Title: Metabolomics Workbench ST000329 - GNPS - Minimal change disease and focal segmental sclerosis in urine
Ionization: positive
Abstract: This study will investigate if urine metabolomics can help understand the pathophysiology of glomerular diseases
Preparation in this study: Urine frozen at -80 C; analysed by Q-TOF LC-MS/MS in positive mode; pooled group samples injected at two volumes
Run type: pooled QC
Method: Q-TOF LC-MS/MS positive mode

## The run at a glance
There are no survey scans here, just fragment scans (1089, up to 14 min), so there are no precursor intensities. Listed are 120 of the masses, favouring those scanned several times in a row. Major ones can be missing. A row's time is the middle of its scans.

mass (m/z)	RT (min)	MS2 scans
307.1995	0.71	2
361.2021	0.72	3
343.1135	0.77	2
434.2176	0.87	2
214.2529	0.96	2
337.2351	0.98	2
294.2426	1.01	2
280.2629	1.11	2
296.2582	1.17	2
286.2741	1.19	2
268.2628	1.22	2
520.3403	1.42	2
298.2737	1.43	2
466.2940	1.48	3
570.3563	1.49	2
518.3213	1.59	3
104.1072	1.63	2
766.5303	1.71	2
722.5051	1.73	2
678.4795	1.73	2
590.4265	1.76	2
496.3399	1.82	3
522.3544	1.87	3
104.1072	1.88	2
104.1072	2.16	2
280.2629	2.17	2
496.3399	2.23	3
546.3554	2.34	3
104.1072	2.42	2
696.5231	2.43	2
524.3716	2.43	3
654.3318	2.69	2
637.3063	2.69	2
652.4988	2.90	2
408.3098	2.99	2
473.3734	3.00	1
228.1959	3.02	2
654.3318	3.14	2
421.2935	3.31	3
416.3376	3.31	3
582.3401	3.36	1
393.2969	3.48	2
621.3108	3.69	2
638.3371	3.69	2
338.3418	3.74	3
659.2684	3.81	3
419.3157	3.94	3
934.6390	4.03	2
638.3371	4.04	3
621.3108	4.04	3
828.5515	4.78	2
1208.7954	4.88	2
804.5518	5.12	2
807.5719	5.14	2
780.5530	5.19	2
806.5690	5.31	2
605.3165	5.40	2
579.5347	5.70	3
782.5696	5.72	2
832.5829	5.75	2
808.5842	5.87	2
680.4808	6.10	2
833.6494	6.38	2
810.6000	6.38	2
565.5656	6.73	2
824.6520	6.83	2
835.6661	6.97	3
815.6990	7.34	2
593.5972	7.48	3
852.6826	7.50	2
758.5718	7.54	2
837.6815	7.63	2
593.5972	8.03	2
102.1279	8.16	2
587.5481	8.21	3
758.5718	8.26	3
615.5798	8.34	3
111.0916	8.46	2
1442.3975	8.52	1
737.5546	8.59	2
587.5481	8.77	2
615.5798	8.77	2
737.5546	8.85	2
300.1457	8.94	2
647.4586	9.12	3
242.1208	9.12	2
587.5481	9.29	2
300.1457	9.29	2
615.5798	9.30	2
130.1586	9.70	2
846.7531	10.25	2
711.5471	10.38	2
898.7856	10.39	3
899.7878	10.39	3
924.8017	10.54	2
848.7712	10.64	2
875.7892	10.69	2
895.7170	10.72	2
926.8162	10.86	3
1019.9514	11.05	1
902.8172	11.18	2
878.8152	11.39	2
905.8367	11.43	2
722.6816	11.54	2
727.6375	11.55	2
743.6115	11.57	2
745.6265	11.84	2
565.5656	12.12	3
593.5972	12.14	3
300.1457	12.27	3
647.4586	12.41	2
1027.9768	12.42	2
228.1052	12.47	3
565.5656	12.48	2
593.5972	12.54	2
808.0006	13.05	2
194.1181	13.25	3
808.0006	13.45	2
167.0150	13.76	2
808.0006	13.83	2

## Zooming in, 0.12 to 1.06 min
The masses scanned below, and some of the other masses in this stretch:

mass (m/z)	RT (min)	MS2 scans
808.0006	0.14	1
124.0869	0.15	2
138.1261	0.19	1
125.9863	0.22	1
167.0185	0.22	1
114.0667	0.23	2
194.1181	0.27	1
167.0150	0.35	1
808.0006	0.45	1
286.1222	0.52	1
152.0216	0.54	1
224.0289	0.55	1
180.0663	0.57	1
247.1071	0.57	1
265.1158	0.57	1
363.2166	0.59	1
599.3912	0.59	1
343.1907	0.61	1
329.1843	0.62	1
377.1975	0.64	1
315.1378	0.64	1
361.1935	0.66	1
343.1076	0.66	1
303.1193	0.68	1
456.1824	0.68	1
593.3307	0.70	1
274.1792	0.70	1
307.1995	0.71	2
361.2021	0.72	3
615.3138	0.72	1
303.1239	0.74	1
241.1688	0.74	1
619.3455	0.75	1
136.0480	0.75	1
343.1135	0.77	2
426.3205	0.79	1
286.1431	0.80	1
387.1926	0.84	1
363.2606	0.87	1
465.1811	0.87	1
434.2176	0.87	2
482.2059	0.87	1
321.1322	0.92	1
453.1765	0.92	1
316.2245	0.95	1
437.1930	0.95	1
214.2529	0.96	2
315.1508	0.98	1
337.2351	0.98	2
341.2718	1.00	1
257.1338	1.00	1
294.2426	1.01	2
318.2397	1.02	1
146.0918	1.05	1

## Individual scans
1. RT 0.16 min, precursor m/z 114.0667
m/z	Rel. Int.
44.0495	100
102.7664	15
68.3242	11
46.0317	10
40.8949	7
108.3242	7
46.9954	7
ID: Ion formula probably C4H8N3O+. Confidence 0.52.
Peaks: 44.0495 C2H6N+ (loss of C2H2N2O)
Candidates for C4H7N3O [M+H]+, with the chance of each: Creatinine, CN1CC(=O)NC1=N (34%); not listed (66%)

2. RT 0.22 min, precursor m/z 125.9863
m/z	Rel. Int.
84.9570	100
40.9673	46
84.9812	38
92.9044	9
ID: Likely inorganic or metal-containing ion. Confidence 0.65.

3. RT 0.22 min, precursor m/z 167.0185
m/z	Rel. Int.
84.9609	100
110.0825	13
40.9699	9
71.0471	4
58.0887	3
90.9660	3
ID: Likely inorganic or metal-containing ion. A better scan would help confirm this. Confidence 0.78.

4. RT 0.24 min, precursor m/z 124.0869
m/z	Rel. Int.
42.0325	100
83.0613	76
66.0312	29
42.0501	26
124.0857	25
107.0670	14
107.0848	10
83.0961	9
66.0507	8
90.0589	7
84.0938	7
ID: Ion formula C6H10N3+; adduct and structure open. A better scan would help confirm this.

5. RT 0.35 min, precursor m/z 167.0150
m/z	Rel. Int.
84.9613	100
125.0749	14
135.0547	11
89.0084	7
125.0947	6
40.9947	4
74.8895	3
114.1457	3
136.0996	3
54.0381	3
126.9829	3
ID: Likely inorganic or metal-containing ion. A better scan would help confirm this. Confidence 0.75.

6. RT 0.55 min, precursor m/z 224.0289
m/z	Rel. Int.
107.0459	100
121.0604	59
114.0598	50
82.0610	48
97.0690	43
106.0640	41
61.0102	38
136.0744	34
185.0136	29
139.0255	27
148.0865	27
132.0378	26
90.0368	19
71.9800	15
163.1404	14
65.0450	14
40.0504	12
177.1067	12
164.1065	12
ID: No confident match or formula.

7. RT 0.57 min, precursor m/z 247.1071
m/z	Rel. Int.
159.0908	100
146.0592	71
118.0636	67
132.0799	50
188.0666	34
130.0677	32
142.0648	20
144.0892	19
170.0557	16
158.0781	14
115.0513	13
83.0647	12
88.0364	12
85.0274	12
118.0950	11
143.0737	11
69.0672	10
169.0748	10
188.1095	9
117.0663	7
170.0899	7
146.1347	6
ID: Mass differences fit C5H7NO3 to 118.0636. Low-mass fragments fit 159.0908 C10H11N2+, 142.0648 C10H8N+, 132.0799 C9H10N+, 85.0274 C4H5O2+. Commonly read as 159.0908 (tryptophan immonium), though other structures fit.

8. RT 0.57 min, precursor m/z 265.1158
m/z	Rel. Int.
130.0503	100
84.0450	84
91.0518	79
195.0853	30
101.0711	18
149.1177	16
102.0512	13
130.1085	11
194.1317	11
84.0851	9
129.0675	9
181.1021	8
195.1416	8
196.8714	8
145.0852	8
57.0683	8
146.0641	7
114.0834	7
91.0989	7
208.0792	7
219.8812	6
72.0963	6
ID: Ion formula probably C11H18N2NaO4+. Confidence 0.59. Likely class: Carboxylic acids and derivatives.
Peaks: 84.0450 C4H6NO+; 101.0711 C4H9N2O+; 130.0503 C5H8NO3+; 145.0852 C7H13O3+

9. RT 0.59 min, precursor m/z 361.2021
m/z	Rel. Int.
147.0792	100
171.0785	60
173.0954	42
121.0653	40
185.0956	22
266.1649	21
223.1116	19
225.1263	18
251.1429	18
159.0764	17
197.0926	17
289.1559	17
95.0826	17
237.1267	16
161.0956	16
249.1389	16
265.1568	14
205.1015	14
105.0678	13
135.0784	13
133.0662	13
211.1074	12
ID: Ion formula C21H29O5+; adduct and structure open. A better scan would help confirm this.

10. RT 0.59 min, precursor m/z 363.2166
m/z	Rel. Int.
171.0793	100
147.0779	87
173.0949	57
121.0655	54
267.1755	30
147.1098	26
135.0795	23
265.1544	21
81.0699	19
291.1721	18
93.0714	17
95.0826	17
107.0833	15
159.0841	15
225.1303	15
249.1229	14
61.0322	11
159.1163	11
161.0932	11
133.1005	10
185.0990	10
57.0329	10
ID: Ion formula probably C21H31O5+. This ion alone may not settle the call.

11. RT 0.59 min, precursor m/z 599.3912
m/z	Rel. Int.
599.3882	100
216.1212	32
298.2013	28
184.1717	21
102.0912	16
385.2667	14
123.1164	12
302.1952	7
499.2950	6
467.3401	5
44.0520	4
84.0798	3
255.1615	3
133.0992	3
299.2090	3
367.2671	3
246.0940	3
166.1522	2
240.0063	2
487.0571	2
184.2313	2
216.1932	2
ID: Low-mass fragments fit 123.1164 C9H15+, 102.0912 C5H12NO+, 84.0798 C5H10N+.

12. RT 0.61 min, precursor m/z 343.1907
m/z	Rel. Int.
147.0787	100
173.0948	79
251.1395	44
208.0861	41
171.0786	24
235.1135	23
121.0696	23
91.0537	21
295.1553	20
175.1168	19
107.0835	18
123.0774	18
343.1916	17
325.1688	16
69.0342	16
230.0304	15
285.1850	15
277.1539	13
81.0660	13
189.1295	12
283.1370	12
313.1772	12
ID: Ion formula C21H27O4+; adduct and structure open. Some main peaks are unassigned, so the spectrum may be mixed.

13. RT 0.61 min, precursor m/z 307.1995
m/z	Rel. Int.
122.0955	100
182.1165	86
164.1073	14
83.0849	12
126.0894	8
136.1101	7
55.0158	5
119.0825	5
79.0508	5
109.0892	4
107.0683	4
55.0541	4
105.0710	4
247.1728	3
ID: Ion formula probably C17H27N2O3+. Confidence 0.51.
Peaks: 83.0849 C6H11+; 122.0955 C8H12N+; 182.1165 C10H16NO2+

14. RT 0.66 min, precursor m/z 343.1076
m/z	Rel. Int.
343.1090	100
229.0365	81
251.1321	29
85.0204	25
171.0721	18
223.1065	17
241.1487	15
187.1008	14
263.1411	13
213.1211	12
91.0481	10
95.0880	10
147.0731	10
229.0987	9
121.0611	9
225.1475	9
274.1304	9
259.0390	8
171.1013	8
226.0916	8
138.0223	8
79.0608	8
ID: Mass differences fit HPO3 to 263.1411.

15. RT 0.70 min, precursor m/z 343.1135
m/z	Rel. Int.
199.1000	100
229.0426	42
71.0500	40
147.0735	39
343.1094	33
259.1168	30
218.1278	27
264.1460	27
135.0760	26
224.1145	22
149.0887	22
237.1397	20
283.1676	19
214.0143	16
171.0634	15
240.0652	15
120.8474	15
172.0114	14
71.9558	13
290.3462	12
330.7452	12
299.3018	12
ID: Ion formula probably C17H20NaO6+. A better scan would help confirm this. Some main peaks are unassigned, so the spectrum may be mixed.

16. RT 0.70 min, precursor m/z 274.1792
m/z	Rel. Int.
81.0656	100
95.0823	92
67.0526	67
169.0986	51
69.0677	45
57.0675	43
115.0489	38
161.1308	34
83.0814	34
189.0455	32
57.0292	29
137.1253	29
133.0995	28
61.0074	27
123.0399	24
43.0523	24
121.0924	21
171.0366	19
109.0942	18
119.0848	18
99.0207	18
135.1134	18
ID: Ion formula probably C17H24NO2+. A better scan would help confirm this. Some main peaks are unassigned, so the spectrum may be mixed.

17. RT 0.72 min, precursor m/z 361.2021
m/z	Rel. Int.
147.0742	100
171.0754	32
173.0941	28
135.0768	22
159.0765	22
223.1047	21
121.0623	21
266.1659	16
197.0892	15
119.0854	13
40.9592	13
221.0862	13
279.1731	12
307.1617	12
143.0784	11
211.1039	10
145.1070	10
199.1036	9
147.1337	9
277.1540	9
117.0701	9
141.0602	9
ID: Ion formula C21H29O5+; adduct and structure open. Some main peaks are unassigned, so the spectrum may be mixed.

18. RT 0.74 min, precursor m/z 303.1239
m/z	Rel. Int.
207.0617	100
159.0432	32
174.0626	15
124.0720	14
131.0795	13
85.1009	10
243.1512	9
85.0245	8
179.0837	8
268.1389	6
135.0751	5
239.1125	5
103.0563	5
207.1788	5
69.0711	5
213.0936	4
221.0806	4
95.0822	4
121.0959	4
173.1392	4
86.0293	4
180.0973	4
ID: Ion formula C17H19O5+; adduct and structure open. A better scan would help confirm this. Some main peaks are unassigned, so the spectrum may be mixed.

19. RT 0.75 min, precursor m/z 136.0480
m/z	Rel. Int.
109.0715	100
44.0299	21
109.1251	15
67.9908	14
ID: Ion formula probably C4H7N3NaO+. Some main peaks are unassigned, so the spectrum may be mixed.

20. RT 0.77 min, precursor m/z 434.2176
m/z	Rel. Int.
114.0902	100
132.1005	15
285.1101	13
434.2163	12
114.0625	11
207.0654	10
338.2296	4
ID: [M+H]+ of C23H31NO7; best candidate, uncertain: mycophenolate mofetil, COc1c(C)c2c(c(O)c1CC=C(C)CCC(=O)OCCN1CCOCC1)C(=O)OC2. A better scan would help confirm this. Confidence 0.53.
Peaks: 114.0902 C6H12NO+; 132.1005 C6H14NO2+; 285.1101 C17H17O4+; 434.2163 precursor
Candidates for C23H31NO7 [M+H]+, with the chance of each: mycophenolate mofetil, COc1c(C)c2c(c(O)c1CC=C(C)CCC(=O)OCCN1CCOCC1)C(=O)OC2 (53%); COc1c(C)c2c(c(O)c1CC=C(C)CCC(=O)OC(C)N1CCOCC1)C(=O)OC2 (6%); COc1c(C)c2c(c(OCCN3CCOCC3)c1CC=C(C)CCC(=O)O)C(=O)OC2 (6%); COc1c(O)c2c(c(C)c1CC=C(C)CCC(=O)OCCN1CCOCC1)COC2=O (5%); COc1c(C)c2c(c(O)c1CC=C(C)CCC(=O)OCCN1CCOCC1)C(=O)CO2 (4%); not listed (26%)

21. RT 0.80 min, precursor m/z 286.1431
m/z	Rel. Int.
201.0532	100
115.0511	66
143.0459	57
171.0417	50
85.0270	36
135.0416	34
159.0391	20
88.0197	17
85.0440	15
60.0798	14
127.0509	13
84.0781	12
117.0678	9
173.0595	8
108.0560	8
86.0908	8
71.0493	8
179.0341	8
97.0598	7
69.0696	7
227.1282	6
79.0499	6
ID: [M+H]+ of C17H19NO3; best candidate, uncertain: Piperine, O=C(C=CC=Cc1ccc2c(c1)OCO2)N1CCCCC1. Some main peaks are unassigned, so the spectrum may be mixed.

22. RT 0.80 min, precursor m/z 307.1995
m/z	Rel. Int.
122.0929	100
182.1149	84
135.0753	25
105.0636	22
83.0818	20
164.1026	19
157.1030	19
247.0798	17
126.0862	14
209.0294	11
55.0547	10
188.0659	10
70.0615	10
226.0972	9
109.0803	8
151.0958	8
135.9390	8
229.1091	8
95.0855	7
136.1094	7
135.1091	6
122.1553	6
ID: Ion formula probably C15H28N2NaO3+. Confidence 0.77.
Peaks: 55.0547 C4H7+; 95.0855 C7H11+; 122.0929 C6H13NNa+; 135.0753 C4H11N2O3+; 136.1094 C7H15NNa+; 182.1149 C8H17NNaO2+

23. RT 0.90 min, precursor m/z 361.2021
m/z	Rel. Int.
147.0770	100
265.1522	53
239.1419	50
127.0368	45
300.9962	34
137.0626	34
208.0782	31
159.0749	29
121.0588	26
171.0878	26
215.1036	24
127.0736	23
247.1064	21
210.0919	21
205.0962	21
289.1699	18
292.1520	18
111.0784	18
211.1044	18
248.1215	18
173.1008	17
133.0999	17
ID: Ion formula probably C21H29O5+. A better scan would help confirm this. Some main peaks are unassigned, so the spectrum may be mixed.

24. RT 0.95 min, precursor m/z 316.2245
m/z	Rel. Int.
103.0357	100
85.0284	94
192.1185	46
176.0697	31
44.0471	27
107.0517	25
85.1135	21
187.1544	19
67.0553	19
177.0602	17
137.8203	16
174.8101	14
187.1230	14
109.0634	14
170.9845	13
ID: Ion formula C18H31NNaO2+; adduct and structure open. This ion alone may not settle the call. Some main peaks are unassigned, so the spectrum may be mixed.

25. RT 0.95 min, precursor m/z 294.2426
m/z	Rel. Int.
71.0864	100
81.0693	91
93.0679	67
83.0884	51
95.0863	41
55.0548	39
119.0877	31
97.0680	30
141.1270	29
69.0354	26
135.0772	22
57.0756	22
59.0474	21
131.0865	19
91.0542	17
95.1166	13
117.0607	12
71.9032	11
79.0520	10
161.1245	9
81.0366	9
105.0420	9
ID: Ion formula C18H32NO2+; adduct and structure open.

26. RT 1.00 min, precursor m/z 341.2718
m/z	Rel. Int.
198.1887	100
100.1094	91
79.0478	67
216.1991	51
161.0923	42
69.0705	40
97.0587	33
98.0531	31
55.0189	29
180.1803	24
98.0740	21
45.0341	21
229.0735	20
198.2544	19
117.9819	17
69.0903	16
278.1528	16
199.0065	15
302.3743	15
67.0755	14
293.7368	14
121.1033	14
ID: Low-mass fragments fit 45.0341 C2H5O+.

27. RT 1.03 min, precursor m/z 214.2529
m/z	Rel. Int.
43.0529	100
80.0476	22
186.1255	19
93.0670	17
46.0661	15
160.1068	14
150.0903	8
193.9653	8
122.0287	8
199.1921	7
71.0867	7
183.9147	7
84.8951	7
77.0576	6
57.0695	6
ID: Ion formula C14H32N+; adduct and structure open.

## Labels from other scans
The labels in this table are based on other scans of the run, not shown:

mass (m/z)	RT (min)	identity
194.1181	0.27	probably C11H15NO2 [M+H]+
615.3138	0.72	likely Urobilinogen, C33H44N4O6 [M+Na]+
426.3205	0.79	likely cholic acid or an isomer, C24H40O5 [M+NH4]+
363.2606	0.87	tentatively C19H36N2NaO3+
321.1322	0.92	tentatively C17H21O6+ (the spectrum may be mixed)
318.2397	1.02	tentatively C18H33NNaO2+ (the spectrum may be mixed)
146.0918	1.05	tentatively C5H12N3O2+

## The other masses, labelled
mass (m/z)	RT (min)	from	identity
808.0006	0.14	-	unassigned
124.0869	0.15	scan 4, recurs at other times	probably C6H10N3+ (perhaps background, or a peak's tail)
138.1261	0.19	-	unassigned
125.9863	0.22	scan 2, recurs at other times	probably an inorganic or metal-containing ion (perhaps background, or a peak's tail)
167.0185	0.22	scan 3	probably an inorganic or metal-containing ion
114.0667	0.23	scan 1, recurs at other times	tentatively C4H8N3O+ (perhaps background, or a peak's tail)
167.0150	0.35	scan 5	probably an inorganic or metal-containing ion
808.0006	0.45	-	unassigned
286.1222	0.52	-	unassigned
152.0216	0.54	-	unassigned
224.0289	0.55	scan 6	unassigned
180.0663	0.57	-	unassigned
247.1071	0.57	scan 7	unassigned
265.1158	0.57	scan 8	tentatively C11H18N2NaO4+
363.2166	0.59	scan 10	tentatively C21H31O5+
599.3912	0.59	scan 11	unassigned
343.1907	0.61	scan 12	probably C21H27O4+ (the spectrum may be mixed)
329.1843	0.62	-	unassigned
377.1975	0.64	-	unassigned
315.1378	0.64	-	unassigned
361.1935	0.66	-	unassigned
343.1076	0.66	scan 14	unassigned
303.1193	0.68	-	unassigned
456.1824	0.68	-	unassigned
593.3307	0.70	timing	probably [M+H]+ of the molecule that gives 615.3138 (likely Urobilinogen)
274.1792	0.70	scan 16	tentatively C17H24NO2+ (the spectrum may be mixed)
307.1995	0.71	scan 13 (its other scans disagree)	tentatively C17H27N2O3+
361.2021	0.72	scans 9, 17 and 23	probably C21H29O5+
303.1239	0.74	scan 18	probably C17H19O5+ (the spectrum may be mixed)
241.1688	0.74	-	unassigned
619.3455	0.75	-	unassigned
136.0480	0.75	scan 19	tentatively C4H7N3NaO+ (the spectrum may be mixed)
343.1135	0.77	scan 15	tentatively C17H20NaO6+ (the spectrum may be mixed)
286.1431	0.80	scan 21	tentatively Piperine, C17H19NO3 [M+H]+ (the spectrum may be mixed)
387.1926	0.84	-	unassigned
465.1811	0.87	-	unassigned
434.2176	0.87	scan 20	tentatively mycophenolate mofetil, C23H31NO7 [M+H]+
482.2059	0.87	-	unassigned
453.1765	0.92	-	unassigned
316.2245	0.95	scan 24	probably C18H31NNaO2+ (the spectrum may be mixed)
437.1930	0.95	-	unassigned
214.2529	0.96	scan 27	probably C14H32N+
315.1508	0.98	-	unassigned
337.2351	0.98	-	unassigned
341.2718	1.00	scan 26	unassigned
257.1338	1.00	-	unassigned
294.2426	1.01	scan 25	probably C18H32NO2+

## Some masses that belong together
- At 0.72 min, 2 masses probably come from one molecule, likely Urobilinogen (C33H44N4O6): 615.3138 [M+Na]+ and 593.3307 [M+H]+.